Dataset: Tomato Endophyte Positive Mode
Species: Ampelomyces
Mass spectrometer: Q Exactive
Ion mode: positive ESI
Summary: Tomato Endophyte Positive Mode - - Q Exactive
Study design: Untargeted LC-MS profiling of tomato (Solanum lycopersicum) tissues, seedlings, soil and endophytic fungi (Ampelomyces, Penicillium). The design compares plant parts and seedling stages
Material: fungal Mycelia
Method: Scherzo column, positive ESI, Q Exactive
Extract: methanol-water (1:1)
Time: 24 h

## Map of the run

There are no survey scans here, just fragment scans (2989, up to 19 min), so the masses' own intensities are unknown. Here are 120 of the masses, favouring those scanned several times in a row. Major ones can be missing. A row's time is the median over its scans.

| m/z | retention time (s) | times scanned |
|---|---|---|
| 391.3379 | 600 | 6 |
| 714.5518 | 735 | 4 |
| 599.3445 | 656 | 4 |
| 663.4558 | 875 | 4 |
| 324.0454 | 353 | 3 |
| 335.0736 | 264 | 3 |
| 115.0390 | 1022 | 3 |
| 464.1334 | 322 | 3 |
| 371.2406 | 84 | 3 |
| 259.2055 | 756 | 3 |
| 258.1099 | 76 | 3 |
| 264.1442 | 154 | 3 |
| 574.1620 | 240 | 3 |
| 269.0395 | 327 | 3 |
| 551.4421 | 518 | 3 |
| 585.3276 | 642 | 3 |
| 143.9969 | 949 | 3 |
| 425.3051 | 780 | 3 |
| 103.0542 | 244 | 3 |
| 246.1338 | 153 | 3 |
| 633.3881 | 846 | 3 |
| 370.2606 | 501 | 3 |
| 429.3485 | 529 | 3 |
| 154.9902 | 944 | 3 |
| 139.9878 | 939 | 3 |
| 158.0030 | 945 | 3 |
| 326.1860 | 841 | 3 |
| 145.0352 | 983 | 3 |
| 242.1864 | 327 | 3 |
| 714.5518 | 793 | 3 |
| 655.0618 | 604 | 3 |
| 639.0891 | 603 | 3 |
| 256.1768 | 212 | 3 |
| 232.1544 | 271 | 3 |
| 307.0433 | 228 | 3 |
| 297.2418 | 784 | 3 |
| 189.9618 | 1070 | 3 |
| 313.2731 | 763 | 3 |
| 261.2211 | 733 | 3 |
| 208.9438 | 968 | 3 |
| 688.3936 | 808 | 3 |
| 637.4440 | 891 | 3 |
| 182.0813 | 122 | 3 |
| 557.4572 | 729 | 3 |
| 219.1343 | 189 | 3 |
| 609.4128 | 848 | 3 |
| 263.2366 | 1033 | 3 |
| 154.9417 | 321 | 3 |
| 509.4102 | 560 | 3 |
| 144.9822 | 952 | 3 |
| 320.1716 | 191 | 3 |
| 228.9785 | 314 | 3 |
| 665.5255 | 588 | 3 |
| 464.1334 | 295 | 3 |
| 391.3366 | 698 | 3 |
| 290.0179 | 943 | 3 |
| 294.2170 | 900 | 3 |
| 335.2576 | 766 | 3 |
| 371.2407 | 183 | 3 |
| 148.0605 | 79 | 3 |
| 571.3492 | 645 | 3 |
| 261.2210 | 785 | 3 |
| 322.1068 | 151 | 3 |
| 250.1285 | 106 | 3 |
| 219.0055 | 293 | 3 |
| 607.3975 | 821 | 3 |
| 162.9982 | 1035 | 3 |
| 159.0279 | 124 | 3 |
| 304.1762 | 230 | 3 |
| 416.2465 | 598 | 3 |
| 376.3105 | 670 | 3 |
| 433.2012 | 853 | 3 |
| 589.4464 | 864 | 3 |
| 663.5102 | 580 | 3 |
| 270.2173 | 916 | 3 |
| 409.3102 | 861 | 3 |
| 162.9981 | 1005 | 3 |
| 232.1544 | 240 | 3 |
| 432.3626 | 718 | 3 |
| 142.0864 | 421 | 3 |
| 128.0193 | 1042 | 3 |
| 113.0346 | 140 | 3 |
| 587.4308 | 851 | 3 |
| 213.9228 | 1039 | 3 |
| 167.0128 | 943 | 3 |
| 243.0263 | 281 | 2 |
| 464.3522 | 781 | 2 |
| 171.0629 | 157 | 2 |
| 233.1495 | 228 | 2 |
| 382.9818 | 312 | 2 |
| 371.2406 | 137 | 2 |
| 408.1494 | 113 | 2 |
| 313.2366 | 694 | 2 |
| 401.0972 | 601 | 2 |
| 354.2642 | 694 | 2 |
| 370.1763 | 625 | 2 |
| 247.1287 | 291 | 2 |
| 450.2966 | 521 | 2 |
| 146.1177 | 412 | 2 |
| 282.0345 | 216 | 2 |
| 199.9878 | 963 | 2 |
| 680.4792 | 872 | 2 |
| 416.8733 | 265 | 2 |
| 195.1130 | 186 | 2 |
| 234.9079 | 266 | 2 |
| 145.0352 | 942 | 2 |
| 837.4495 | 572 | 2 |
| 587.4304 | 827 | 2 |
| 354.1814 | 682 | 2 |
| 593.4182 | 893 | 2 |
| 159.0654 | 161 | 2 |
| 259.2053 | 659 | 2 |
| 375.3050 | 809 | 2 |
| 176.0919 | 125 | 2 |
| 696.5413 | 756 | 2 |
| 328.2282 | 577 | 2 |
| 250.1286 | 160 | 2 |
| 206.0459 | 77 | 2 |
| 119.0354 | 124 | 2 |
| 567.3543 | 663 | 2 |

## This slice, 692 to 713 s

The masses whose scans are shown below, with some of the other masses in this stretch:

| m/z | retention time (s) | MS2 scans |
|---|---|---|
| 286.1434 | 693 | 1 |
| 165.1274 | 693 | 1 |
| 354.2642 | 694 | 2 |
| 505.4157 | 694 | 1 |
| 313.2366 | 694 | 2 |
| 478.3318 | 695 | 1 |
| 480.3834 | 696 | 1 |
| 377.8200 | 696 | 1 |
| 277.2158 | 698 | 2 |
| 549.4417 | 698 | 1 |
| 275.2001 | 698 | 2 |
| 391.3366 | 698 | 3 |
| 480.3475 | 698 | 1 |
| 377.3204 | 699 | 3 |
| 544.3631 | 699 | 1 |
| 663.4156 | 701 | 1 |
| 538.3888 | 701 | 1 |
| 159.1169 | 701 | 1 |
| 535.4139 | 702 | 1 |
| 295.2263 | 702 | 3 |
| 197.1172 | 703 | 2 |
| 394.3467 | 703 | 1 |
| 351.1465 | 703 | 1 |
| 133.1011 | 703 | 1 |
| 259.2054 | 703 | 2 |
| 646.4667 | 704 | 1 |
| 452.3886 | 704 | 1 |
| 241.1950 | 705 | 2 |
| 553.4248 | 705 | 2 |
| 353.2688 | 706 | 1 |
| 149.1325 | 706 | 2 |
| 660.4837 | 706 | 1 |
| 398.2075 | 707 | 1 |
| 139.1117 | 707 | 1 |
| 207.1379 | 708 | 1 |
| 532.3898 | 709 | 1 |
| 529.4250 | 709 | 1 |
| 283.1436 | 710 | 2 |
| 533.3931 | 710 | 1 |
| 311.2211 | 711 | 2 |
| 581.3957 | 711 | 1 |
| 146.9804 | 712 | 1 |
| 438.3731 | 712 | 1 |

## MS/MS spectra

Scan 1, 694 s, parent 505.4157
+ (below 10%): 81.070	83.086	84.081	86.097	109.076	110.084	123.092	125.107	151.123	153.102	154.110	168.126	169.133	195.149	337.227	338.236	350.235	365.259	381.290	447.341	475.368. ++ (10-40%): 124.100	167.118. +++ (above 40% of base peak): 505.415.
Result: Ion C34H53N2O+; neutral C34H52N2O, RDBE 10; structure open.

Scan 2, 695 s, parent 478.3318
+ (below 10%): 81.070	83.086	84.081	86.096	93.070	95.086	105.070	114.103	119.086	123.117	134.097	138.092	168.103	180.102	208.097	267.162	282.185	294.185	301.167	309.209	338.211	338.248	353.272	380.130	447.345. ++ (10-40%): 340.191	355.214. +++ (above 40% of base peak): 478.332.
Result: By mass alone: 123.117 C9H15+, 95.086 C7H11+, 86.096 C5H12N+, 83.086 C6H11+, 81.070 C6H9+. Ranked ion formulas (unconfirmed): C31H44NO3+, score 0.78. The first would be C31H43NO3 as [M+H]+.

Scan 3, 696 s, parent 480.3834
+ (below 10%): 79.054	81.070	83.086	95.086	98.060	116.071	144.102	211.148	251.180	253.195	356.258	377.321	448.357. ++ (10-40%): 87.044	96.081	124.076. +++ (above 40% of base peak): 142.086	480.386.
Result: Level 4: C32H50NO2+.

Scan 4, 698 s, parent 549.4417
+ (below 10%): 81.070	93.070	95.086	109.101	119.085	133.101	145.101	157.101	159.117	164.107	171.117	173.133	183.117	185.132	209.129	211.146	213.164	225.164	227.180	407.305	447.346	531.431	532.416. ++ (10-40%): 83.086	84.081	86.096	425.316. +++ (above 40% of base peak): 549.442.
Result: Ion formula probably C36H57N2O2+. Estimated probability 0.78.

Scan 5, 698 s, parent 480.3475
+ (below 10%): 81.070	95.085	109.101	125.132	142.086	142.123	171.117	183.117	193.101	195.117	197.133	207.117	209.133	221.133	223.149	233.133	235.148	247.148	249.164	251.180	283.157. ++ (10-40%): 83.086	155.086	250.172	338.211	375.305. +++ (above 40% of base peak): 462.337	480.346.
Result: Ion formula probably C31H46NO3+. Estimated probability 0.83.

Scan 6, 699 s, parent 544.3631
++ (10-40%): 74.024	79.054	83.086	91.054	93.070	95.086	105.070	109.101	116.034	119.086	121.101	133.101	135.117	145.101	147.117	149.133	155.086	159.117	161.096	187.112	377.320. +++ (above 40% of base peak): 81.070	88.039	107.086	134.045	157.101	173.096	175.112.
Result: C32H50NO6+; most likely C32H49NO6 as [M+H]+. No structure assigned. Estimated probability 0.90.

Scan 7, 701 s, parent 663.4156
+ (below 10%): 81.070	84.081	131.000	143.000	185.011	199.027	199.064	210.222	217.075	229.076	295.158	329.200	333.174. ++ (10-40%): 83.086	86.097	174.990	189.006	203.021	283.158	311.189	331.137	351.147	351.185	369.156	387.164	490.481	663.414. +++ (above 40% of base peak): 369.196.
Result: By mass alone: 86.097 C5H12N+, 84.081 C5H10N+, 83.086 C6H11+, 81.070 C6H9+.

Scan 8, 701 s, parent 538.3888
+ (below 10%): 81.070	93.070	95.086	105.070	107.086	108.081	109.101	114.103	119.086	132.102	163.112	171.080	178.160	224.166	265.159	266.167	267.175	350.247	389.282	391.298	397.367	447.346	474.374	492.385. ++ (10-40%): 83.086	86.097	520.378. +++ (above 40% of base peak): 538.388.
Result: Ion formula probably C34H52NO4+. Estimated probability 0.80.

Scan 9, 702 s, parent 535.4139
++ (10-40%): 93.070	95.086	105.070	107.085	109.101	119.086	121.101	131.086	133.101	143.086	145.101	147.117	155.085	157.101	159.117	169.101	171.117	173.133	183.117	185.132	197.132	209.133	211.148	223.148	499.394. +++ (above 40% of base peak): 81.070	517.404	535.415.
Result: Composition C36H55O3+; not identified further. Estimated probability 0.99.

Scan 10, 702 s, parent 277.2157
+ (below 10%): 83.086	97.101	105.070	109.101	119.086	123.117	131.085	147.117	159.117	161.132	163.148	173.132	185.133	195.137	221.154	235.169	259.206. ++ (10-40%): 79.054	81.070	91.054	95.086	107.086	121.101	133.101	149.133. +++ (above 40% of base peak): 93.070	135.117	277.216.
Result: Composition C18H29O2+; not identified further. Estimated probability 1.00.

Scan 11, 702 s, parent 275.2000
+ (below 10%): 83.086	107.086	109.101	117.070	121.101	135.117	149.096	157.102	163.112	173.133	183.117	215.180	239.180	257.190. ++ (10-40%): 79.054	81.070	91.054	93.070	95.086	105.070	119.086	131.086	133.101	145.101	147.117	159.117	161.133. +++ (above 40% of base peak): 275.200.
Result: Composition C18H27O2+; not identified further. Estimated probability 1.00.

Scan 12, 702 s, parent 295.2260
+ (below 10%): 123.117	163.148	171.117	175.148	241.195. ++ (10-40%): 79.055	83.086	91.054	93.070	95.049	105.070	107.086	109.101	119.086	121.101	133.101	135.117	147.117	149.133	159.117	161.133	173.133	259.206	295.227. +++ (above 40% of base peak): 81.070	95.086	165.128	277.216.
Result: Composition C18H31O3+; not identified further. Estimated probability 1.00.

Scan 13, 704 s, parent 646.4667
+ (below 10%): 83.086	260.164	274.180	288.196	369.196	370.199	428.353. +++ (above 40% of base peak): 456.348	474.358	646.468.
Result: Formula only (level 4): C38H63NO7, [M+H]+.

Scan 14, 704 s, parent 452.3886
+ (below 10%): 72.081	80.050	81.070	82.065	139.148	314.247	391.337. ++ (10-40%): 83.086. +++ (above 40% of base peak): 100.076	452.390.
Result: Ion formula probably C31H50NO+. Estimated probability 0.53.

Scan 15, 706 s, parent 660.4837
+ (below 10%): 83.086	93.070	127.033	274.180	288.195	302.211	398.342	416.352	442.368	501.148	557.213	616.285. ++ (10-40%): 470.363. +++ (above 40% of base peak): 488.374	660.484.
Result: C39H66NO7+ fits the precursor's mass; [M+H]+ of C39H65NO7. Structure not assigned.

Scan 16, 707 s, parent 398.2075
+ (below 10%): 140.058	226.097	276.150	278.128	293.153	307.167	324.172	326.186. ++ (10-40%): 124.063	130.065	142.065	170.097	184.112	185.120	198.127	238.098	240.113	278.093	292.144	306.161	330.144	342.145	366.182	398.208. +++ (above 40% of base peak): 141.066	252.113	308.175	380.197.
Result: C22H28N3O4+; most likely C22H27N3O4 as [M+H]+. No structure assigned. Estimated probability 0.82.

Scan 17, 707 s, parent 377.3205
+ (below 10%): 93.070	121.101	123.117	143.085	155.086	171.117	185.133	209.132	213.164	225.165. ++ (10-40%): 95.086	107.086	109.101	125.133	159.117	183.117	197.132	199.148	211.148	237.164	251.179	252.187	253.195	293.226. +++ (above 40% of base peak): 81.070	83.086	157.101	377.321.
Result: Composition C28H41+; not identified further. Estimated probability 0.94. Class: Steroids and steroid derivatives.
Chance of each structure: CC(C)C(C)C=CC(C)C1CCC2C3=CC=C4C=CCCC4(C)C3=CCC21C as [M+H]+: 0.10; 1alpha-hydroxyvitamin D2, C=C1C(=CC=C2CCCC3(C)C2CCC3C(C)C=CC(C)C(C)C)CC(O)CC1O as [M+H-2H2O]+: 0.03; none of these: 0.87

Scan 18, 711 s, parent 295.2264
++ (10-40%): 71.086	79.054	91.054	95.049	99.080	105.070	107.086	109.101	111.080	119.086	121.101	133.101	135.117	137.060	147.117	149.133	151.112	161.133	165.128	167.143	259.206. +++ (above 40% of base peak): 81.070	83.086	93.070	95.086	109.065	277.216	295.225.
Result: Precursor loses H2O to 277.216, 2 H2O to 259.206. C18H31O3+; most likely C18H30O3 as [M+H]+. No structure assigned. Estimated probability 0.94. Class: Fatty Acyls.

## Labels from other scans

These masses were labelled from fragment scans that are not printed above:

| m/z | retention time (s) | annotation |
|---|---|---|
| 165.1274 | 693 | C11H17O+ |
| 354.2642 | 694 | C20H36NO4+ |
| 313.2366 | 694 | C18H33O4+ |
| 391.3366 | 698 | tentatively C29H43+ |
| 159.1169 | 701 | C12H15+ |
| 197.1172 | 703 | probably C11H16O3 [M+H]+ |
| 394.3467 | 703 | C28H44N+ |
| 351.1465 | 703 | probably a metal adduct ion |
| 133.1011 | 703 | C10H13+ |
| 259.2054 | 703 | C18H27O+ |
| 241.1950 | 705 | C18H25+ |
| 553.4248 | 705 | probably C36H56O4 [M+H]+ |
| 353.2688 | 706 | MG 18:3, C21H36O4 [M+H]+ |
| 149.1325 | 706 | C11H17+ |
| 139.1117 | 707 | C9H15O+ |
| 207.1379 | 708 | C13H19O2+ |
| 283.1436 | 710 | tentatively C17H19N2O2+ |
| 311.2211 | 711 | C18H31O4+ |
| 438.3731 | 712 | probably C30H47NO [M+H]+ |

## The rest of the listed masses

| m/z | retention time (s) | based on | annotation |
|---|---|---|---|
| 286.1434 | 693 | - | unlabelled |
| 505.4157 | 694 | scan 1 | C34H53N2O+ |
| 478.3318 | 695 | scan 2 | unlabelled |
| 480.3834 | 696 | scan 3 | C32H50NO2+ |
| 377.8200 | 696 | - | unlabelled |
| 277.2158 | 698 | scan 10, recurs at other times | C18H29O2+ (perhaps background, or a peak's tail) |
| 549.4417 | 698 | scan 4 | tentatively C36H57N2O2+ |
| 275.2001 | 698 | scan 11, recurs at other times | C18H27O2+ (perhaps background, or a peak's tail) |
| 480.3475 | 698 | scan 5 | tentatively C31H46NO3+ |
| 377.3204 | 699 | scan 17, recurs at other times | C28H41+ (perhaps background, or a peak's tail) |
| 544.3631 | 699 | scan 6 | probably C32H49NO6 [M+H]+ |
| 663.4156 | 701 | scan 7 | unlabelled |
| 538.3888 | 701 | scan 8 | tentatively C34H52NO4+ |
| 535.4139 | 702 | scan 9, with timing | probably [M+H-H2O]+ of the molecule that gives 553.4248 (C36H56O4) |
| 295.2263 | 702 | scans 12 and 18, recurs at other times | probably C18H30O3 [M+H]+ (perhaps background, or a peak's tail) |
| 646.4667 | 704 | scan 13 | probably C38H63NO7 [M+H]+ |
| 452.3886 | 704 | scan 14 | tentatively C31H50NO+ |
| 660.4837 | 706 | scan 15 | probably C39H65NO7 [M+H]+ |
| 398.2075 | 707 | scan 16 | probably C22H27N3O4 [M+H]+ |
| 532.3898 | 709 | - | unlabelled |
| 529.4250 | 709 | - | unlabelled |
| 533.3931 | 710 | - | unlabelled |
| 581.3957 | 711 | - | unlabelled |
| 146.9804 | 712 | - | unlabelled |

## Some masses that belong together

- At 705 s, 2 masses probably come from one molecule, C36H56O4: 553.4248 [M+H]+ and 535.4139 [M+H-H2O]+.